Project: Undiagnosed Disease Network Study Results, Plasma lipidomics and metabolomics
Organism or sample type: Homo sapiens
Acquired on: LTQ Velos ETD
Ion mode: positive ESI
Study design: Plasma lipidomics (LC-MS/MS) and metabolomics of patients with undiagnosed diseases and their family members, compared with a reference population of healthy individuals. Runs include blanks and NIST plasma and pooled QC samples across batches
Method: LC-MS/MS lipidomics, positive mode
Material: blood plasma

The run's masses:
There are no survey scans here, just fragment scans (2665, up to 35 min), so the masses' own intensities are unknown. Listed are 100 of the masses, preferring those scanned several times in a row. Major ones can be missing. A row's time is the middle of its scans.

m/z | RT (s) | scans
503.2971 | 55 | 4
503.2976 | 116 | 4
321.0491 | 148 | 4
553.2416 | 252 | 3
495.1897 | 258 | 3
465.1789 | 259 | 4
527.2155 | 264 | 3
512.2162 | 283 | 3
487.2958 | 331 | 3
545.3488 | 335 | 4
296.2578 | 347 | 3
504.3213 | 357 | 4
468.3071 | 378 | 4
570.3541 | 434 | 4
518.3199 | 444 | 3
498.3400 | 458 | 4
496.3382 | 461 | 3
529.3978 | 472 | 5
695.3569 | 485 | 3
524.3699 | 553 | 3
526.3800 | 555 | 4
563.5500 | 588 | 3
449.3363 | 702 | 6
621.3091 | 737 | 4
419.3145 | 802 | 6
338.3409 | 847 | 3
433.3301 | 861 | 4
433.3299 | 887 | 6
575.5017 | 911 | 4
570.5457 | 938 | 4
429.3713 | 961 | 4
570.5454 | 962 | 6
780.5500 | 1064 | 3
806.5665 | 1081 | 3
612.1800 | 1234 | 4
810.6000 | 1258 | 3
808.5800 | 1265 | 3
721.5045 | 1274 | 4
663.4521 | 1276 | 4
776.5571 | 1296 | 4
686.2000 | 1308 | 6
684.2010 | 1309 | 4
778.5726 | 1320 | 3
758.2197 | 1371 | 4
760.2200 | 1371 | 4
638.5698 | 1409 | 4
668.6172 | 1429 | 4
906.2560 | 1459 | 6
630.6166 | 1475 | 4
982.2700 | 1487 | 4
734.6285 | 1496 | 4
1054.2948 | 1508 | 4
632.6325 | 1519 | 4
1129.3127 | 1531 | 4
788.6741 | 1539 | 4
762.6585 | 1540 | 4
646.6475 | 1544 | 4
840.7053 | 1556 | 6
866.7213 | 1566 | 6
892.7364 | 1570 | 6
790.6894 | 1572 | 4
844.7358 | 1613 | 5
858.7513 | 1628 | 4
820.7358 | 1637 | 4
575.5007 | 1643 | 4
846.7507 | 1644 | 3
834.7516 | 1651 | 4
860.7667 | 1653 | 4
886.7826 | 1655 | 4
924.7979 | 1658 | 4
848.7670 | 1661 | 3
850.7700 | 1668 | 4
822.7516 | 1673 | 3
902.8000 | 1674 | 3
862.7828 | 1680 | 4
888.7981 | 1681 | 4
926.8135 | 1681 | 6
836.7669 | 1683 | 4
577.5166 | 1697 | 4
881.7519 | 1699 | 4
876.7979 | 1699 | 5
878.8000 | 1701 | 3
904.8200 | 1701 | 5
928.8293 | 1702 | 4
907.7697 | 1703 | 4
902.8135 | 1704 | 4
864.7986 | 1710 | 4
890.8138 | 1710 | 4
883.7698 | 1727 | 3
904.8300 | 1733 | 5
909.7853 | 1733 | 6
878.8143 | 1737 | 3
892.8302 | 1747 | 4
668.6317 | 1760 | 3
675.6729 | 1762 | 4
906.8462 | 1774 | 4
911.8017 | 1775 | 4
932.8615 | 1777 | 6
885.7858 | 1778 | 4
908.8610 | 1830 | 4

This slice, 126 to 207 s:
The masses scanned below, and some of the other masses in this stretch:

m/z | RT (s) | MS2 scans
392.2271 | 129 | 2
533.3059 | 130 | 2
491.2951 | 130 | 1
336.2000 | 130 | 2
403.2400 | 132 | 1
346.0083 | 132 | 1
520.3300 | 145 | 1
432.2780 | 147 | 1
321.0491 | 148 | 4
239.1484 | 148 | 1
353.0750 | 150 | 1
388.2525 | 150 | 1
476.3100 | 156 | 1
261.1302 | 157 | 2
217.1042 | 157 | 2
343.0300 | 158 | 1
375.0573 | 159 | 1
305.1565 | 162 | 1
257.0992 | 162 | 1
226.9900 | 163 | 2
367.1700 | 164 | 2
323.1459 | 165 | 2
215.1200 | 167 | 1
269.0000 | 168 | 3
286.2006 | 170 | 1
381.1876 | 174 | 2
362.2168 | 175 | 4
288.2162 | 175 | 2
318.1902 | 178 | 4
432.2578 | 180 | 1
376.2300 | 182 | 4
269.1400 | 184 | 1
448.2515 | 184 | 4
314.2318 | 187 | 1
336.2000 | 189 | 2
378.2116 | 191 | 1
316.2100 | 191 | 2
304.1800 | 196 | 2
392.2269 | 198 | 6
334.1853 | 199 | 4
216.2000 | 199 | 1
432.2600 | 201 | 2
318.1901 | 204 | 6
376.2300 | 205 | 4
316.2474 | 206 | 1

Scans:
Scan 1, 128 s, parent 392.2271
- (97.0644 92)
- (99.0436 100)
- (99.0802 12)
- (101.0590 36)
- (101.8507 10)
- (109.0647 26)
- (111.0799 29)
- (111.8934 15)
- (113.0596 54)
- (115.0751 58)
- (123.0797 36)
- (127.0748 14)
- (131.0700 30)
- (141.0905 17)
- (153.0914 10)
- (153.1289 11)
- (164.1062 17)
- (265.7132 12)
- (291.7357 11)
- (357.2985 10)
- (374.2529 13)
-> Best ion formula, uncertain: C18H34NO8+. Confidence 0.64.
Annotated peaks:
- 164.1062 C10H14NO+
- 153.0914 C9H13O2+
- 141.0905 C8H13O2+
- 131.0700 C6H11O3+
- 127.0748 C7H11O2+
- 123.0797 C8H11O+
- 115.0751 C6H11O2+
- 113.0596 C6H9O2+
- 111.0799 C7H11O+
- 109.0647 C7H9O+
- 101.0590 C5H9O2+
- 99.0802 C6H11O+
- 99.0436 C5H7O2+
- 97.0644 C6H9O+

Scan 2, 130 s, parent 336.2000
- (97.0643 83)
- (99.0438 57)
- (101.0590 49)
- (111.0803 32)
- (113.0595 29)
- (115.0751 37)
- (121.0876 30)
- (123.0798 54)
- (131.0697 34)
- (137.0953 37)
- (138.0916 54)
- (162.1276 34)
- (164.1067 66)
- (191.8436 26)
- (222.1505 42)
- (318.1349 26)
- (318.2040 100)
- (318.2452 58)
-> Composition C15H30NO7+; not identified further. This ion alone may not settle the call. Confidence 0.91.
Annotated peaks:
- 164.1067 C10H14NO+
- 162.1276 C11H16N+
- 138.0916 C8H12NO+
- 137.0953 C9H13O+
- 131.0697 C6H11O3+
- 123.0798 C8H11O+
- 121.0876 C8H11N+•
- 115.0751 C6H11O2+
- 113.0595 C6H9O2+
- 111.0803 C7H11O+
- 101.0590 C5H9O2+
- 99.0438 C5H7O2+
- 97.0643 C6H9O+

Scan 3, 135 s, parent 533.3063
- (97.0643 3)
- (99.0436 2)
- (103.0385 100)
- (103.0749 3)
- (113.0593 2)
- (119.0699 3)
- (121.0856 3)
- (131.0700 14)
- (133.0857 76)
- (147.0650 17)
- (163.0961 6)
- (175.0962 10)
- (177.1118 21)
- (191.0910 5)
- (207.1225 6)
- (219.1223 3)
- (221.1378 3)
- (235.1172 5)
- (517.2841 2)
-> Best ion formula, uncertain: C30H45O8+. This scan alone may not settle the call. Confidence 0.68.
Annotated peaks:
- 235.1172 C10H19O6+
- 207.1225 C9H19O5+
- 191.0910 C8H15O5+
- 175.0962 C8H15O4+
- 163.0961 C7H15O4+
- 147.0650 C6H11O4+
- 131.0700 C6H11O3+
- 103.0385 C4H7O3+

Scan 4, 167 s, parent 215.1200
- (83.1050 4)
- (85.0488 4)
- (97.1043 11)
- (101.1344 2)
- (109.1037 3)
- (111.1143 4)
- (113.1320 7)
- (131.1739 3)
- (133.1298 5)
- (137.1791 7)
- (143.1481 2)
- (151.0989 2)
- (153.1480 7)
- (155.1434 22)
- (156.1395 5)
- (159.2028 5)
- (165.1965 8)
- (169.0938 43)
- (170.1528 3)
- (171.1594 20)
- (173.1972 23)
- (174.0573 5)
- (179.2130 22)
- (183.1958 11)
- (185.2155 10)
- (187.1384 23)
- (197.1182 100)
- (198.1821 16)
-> Small ions: 155.1434 C10H19O+, 113.1320 C8H17+. Formula: undetermined. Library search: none.

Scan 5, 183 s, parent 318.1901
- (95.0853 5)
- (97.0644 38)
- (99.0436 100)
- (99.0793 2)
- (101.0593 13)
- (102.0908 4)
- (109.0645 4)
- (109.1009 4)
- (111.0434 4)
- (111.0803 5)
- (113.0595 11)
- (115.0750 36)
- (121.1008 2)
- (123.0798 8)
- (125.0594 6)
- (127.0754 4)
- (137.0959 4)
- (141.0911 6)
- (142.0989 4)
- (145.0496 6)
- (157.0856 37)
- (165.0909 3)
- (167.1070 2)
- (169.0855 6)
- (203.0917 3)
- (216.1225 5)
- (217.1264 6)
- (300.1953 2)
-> Ion C15H28NO6+, likely [M+NH4]+ of C15H24O6; structure open. Confidence 0.87.
Annotated peaks:
- 216.1225 C10H18NO4+
- 169.0855 C9H13O3+
- 157.0856 C8H13O3+
- 145.0496 C6H9O4+
- 141.0911 C8H13O2+
- 137.0959 C9H13O+
- 127.0754 C7H11O2+
- 125.0594 C7H9O2+
- 123.0798 C8H11O+
- 115.0750 C6H11O2+
- 113.0595 C6H9O2+
- 111.0803 C7H11O+
- 101.0593 C5H9O2+
- 99.0436 C5H7O2+
- 97.0644 C6H9O+
- 95.0853 C7H11+
Structure candidates for C15H24O6 [M+NH4]+, most likely first:
- CC=COC1C(C2COC(C)(C)O2)OC2OC(C)(C)OC21, p=11%
- other, p=89%

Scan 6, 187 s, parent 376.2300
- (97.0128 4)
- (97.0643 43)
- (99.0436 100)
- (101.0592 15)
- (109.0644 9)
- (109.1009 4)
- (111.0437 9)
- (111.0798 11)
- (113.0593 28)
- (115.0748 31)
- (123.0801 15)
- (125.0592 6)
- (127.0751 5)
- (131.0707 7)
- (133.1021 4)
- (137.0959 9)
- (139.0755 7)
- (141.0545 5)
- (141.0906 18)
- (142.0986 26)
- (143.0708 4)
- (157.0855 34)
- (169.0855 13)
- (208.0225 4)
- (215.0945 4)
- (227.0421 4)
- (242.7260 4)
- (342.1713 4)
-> Tentative formulas, best first: C16H35NNaO7+, score 0.63; C18H34NO7+, score 0.36. Top candidate: [M+Na]+ of C16H35NO7. If C16H35NNaO7+: peaks explained: 169.0855 C9H13O3+, 157.0855 C8H13O3+, 141.0906 C8H13O2+, 141.0545 C7H9O3+, 139.0755 C8H11O2+, 137.0959 C9H13O+, 131.0707 C6H11O3+, 127.0751 C7H11O2+, 125.0592 C7H9O2+, 123.0801 C8H11O+, 115.0748 C6H11O2+, 113.0593 C6H9O2+, 111.0798 C7H11O+, 111.0437 C6H7O2+, 109.1009 C8H13+, 109.0644 C7H9O+, 101.0592 C5H9O2+, 99.0436 C5H7O2+, 97.0643 C6H9O+. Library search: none.

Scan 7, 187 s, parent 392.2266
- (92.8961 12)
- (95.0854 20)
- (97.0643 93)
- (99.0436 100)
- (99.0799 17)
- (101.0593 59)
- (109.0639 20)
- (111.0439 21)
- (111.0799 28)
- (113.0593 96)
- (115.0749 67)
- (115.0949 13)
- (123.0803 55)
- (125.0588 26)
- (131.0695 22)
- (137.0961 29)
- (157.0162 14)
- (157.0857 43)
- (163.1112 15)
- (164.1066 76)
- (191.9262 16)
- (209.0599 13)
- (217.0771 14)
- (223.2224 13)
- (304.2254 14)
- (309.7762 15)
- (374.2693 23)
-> Best ion formula, uncertain: C18H34NO8+. Confidence 0.64.
Annotated peaks:
- 209.0599 C14H9O2+
- 164.1066 C10H14NO+
- 163.1112 C11H15O+
- 157.0857 C8H13O3+
- 137.0961 C9H13O+
- 131.0695 C6H11O3+
- 125.0588 C7H9O2+
- 123.0803 C8H11O+
- 115.0749 C6H11O2+
- 113.0593 C6H9O2+
- 111.0799 C7H11O+
- 111.0439 C6H7O2+
- 109.0639 C7H9O+
- 101.0593 C5H9O2+
- 99.0799 C6H11O+
- 99.0436 C5H7O2+
- 97.0643 C6H9O+
- 95.0854 C7H11+

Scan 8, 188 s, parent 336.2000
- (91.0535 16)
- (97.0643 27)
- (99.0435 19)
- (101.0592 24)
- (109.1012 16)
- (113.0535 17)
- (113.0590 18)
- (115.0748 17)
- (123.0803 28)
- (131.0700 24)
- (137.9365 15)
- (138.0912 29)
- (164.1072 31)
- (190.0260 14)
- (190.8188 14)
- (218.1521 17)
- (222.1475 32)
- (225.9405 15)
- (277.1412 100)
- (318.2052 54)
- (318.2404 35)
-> Best ion formula, uncertain: C15H30NO7+. This ion alone may not settle the call. Confidence 0.86.
Annotated peaks:
- 222.1475 C13H20NO2+
- 164.1072 C10H14NO+
- 138.0912 C8H12NO+
- 131.0700 C6H11O3+
- 123.0803 C8H11O+
- 115.0748 C6H11O2+
- 113.0590 C6H9O2+
- 109.1012 C8H13+
- 101.0592 C5H9O2+
- 99.0435 C5H7O2+
- 97.0643 C6H9O+
- 91.0535 C7H7+

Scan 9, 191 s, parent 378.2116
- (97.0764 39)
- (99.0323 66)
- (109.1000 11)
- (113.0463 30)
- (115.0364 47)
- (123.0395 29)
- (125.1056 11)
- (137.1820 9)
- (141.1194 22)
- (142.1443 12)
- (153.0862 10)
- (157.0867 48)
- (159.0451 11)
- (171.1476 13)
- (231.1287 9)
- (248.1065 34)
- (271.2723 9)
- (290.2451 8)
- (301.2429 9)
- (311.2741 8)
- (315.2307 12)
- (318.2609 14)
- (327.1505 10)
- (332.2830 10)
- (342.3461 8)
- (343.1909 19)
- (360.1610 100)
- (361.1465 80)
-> Small ions: 97.0764 C5H9N2+. Formula: undetermined. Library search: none.

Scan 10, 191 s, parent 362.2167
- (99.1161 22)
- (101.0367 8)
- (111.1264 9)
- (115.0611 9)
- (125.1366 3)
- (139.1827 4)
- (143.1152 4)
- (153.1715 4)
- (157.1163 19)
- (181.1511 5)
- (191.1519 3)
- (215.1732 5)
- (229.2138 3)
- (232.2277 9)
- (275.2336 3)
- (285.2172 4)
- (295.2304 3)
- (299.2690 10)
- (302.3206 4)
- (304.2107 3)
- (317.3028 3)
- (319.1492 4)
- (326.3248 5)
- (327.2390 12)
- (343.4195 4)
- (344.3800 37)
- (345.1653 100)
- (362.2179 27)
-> Best ion formula, uncertain: C17H32NO7+. This scan alone may not settle the call. Some main peaks are unassigned, so the spectrum may be mixed.

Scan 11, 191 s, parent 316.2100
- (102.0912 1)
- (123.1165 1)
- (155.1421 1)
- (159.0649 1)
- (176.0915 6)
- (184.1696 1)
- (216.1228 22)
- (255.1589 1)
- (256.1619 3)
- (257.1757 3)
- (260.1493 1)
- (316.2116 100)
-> Ion C16H30NO5+, likely [M+H]+ of C16H29NO5; structure open. Confidence 0.77.
Annotated peaks:
- 316.2116 C16H30NO5+ (precursor)
- 260.1493 C12H22NO5+ (C4H8 lost)
- 216.1228 C10H18NO4+
- 176.0915 C7H14NO4+
- 159.0649 C7H11O4+
Structure candidates for C16H29NO5 [M+H]+, most likely first:
- COC(=O)CCC(=O)OCCN1C(C)(C)CC(O)CC1(C)C, p=37%
- C=C(CC(=O)OC)OOCCN1C(C)(C)CC(O)CC1(C)C, p=17%
- other, p=46%

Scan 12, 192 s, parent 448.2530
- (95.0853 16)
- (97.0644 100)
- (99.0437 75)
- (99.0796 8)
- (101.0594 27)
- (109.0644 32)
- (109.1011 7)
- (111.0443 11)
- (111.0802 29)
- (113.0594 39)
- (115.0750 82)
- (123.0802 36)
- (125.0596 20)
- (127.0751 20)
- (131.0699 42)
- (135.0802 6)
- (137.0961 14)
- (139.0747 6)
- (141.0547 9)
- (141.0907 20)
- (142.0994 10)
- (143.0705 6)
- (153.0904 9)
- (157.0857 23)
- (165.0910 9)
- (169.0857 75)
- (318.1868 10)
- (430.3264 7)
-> Best ion formula, uncertain: C21H38NO9+. Confidence 0.59.
Annotated peaks:
- 169.0857 C9H13O3+
- 165.0910 C10H13O2+
- 157.0857 C8H13O3+
- 153.0904 C9H13O2+
- 143.0705 C7H11O3+
- 141.0907 C8H13O2+
- 141.0547 C7H9O3+
- 139.0747 C8H11O2+
- 137.0961 C9H13O+
- 135.0802 C9H11O+
- 131.0699 C6H11O3+
- 127.0751 C7H11O2+
- 125.0596 C7H9O2+
- 123.0802 C8H11O+
- 115.0750 C6H11O2+
- 113.0594 C6H9O2+
- 111.0802 C7H11O+
- 111.0443 C6H7O2+
- 109.1011 C8H13+
- 109.0644 C7H9O+
- 101.0594 C5H9O2+
- 99.0796 C6H11O+
- 99.0437 C5H7O2+
- 97.0644 C6H9O+
- 95.0853 C7H11+

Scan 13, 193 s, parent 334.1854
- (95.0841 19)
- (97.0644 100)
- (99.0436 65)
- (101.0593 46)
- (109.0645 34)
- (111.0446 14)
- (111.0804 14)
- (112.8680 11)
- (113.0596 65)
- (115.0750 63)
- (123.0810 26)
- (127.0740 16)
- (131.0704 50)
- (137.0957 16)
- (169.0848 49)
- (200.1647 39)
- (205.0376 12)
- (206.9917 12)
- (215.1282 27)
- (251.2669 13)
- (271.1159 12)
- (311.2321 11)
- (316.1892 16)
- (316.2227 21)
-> Composition C15H28NO7+; not identified further. This scan alone may not settle the call. Confidence 0.95.
Annotated peaks:
- 271.1159 C13H19O6+
- 215.1282 C11H19O4+
- 200.1647 C11H22NO2+
- 169.0848 C9H13O3+
- 137.0957 C9H13O+
- 131.0704 C6H11O3+
- 123.0810 C8H11O+
- 115.0750 C6H11O2+
- 113.0596 C6H9O2+
- 111.0804 C7H11O+
- 111.0446 C6H7O2+
- 109.0645 C7H9O+
- 101.0593 C5H9O2+
- 99.0436 C5H7O2+
- 97.0644 C6H9O+

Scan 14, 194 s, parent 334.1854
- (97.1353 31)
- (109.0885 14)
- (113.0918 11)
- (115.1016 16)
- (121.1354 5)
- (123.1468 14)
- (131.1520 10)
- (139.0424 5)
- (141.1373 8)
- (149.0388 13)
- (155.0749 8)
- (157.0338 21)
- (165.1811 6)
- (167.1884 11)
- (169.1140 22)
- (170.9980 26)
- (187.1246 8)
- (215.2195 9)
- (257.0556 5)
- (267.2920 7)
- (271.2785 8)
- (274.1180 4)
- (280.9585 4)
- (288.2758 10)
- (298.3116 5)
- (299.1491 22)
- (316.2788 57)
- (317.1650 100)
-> Composition C15H28NO7+; not identified further. This scan alone may not settle the call. Some main peaks are unassigned, so the spectrum may be mixed.

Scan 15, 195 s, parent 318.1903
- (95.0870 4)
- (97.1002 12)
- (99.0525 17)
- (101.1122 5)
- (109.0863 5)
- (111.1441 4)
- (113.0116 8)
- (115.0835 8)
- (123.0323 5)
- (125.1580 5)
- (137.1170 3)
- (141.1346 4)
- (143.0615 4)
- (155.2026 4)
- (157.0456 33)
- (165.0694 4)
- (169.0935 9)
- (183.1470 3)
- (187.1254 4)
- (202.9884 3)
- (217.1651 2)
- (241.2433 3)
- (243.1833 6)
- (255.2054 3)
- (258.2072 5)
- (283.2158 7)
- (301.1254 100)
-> Composition C15H28NO6+; not identified further. This scan alone may not settle the call. Some main peaks are unassigned, so the spectrum may be mixed.

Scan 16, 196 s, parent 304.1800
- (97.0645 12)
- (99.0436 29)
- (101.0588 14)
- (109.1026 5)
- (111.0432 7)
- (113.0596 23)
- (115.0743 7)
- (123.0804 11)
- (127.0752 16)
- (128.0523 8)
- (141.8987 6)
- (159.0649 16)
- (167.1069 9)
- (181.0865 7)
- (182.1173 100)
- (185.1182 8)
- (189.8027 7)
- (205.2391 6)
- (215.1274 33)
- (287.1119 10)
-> Small ions: 167.1069 C10H15O2+, 127.0752 C7H11O2+, 123.0804 C8H11O+, 113.0596 C6H9O2+, 97.0645 C6H9O+. Formula: undetermined. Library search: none.

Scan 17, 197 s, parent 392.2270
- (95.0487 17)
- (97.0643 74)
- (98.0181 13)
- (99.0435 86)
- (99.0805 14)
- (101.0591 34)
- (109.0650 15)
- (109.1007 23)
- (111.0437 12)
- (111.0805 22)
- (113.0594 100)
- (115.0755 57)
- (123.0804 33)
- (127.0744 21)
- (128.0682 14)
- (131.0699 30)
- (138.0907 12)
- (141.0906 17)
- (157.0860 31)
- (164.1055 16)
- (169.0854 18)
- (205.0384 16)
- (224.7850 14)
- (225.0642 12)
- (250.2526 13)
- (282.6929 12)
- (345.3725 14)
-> Best ion formula, uncertain: C18H34NO8+. Confidence 0.64.
Annotated peaks:
- 169.0854 C9H13O3+
- 157.0860 C8H13O3+
- 141.0906 C8H13O2+
- 131.0699 C6H11O3+
- 127.0744 C7H11O2+
- 123.0804 C8H11O+
- 115.0755 C6H11O2+
- 113.0594 C6H9O2+
- 111.0805 C7H11O+
- 111.0437 C6H7O2+
- 109.1007 C8H13+
- 109.0650 C7H9O+
- 101.0591 C5H9O2+
- 99.0805 C6H11O+
- 99.0435 C5H7O2+
- 97.0643 C6H9O+
- 95.0487 C6H7O+

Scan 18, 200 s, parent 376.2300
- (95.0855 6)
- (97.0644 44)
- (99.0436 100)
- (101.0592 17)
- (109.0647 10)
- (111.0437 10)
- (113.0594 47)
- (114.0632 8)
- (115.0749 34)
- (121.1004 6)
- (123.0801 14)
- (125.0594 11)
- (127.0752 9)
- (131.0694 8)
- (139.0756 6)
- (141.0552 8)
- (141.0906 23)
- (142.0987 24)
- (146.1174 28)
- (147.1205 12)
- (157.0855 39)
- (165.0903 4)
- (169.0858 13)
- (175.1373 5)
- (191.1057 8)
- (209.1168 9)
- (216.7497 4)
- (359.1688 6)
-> Tentative formulas, best first: C18H34NO7+, score 0.67. Top candidate: [M+H]+ of C18H33NO7. If C18H34NO7+: assigned ions: 191.1057 C12H15O2+, 169.0858 C9H13O3+, 165.0903 C10H13O2+, 157.0855 C8H13O3+, 146.1174 C7H16NO2+, 141.0906 C8H13O2+, 141.0552 C7H9O3+, 139.0756 C8H11O2+, 131.0694 C6H11O3+, 127.0752 C7H11O2+, 125.0594 C7H9O2+, 123.0801 C8H11O+, 121.1004 C9H13+, 115.0749 C6H11O2+, 113.0594 C6H9O2+, 111.0437 C6H7O2+, 109.0647 C7H9O+, 101.0592 C5H9O2+, 99.0436 C5H7O2+, 97.0644 C6H9O+, 95.0855 C7H11+. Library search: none.

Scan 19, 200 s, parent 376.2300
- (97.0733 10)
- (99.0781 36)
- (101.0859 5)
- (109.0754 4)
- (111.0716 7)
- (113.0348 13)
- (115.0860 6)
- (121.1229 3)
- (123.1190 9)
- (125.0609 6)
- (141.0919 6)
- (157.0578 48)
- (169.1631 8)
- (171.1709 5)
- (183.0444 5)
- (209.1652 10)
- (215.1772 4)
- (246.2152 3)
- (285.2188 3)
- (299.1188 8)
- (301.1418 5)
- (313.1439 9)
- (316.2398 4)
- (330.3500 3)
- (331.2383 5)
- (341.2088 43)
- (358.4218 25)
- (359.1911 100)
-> Best ion formula, uncertain: C18H34NO7+. This scan alone may not settle the call.

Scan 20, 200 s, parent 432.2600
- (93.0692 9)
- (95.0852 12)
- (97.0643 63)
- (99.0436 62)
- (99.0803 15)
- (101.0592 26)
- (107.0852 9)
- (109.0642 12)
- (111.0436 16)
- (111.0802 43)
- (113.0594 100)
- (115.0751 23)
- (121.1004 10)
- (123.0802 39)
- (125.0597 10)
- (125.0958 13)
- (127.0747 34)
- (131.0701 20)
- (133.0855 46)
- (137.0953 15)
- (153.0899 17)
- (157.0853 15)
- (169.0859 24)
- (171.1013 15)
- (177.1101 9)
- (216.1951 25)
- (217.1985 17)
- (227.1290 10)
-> Small ions: 171.1013 C9H15O3+, 169.0859 C9H13O3+, 133.0855 C6H13O3+, 131.0701 C6H11O3+, 125.0958 C8H13O+, 125.0597 C7H9O2+, 123.0802 C8H11O+, 121.1004 C9H13+, 115.0751 C6H11O2+, 113.0594 C6H9O2+, 111.0802 C7H11O+, 111.0436 C6H7O2+, 107.0852 C8H11+, 99.0803 C6H11O+, 95.0852 C7H11+, 93.0692 C7H9+. Commonly read as 133.0855 (polyethylene glycol unit), though other structures fit. Formula: undetermined. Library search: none.

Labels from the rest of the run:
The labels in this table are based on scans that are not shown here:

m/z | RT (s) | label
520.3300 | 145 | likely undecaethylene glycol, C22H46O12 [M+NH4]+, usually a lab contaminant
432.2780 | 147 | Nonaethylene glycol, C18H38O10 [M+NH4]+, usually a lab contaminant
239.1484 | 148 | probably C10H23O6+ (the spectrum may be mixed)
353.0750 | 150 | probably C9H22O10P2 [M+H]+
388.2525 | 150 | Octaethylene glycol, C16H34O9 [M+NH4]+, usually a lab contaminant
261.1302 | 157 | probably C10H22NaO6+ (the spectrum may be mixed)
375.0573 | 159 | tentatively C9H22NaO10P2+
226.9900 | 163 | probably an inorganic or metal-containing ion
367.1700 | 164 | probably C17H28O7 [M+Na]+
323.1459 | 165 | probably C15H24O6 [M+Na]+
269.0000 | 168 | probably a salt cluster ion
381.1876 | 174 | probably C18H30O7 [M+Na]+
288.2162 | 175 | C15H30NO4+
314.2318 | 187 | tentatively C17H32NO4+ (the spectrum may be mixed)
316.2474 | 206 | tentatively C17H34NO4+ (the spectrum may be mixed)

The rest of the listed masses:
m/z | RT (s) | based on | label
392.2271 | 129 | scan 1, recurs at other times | tentatively C18H34NO8+ (perhaps background, or a peak's tail)
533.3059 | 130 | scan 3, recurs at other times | tentatively C30H45O8+ (perhaps background, or a peak's tail)
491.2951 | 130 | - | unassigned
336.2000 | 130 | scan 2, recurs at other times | probably C15H30NO7+ (perhaps background, or a peak's tail)
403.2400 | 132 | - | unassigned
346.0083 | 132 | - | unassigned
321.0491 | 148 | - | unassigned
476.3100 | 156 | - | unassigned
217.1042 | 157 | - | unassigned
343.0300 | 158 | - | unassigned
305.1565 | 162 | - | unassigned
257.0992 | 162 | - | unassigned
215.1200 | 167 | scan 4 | unassigned
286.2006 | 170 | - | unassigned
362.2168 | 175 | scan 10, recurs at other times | tentatively C17H32NO7+ (the spectrum may be mixed) (perhaps background, or a peak's tail)
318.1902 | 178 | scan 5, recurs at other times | probably C15H24O6 [M+NH4]+ (perhaps background, or a peak's tail)
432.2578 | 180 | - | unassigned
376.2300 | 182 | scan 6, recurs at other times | unassigned (perhaps background, or a peak's tail)
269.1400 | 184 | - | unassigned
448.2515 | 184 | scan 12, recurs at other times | tentatively C21H38NO9+ (perhaps background, or a peak's tail)
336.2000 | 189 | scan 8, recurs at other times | tentatively C15H30NO7+ (perhaps background, or a peak's tail)
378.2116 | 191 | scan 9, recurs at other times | unassigned (perhaps background, or a peak's tail)
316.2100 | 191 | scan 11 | probably C16H29NO5 [M+H]+
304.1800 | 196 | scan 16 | unassigned
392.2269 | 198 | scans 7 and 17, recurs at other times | tentatively C18H34NO8+ (perhaps background, or a peak's tail)
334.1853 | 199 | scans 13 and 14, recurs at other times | probably C15H28NO7+ (perhaps background, or a peak's tail)
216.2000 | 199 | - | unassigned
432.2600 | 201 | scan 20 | unassigned
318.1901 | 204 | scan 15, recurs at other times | probably C15H28NO6+ (the spectrum may be mixed) (perhaps background, or a peak's tail)
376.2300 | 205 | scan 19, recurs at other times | tentatively C18H34NO7+ (perhaps background, or a peak's tail)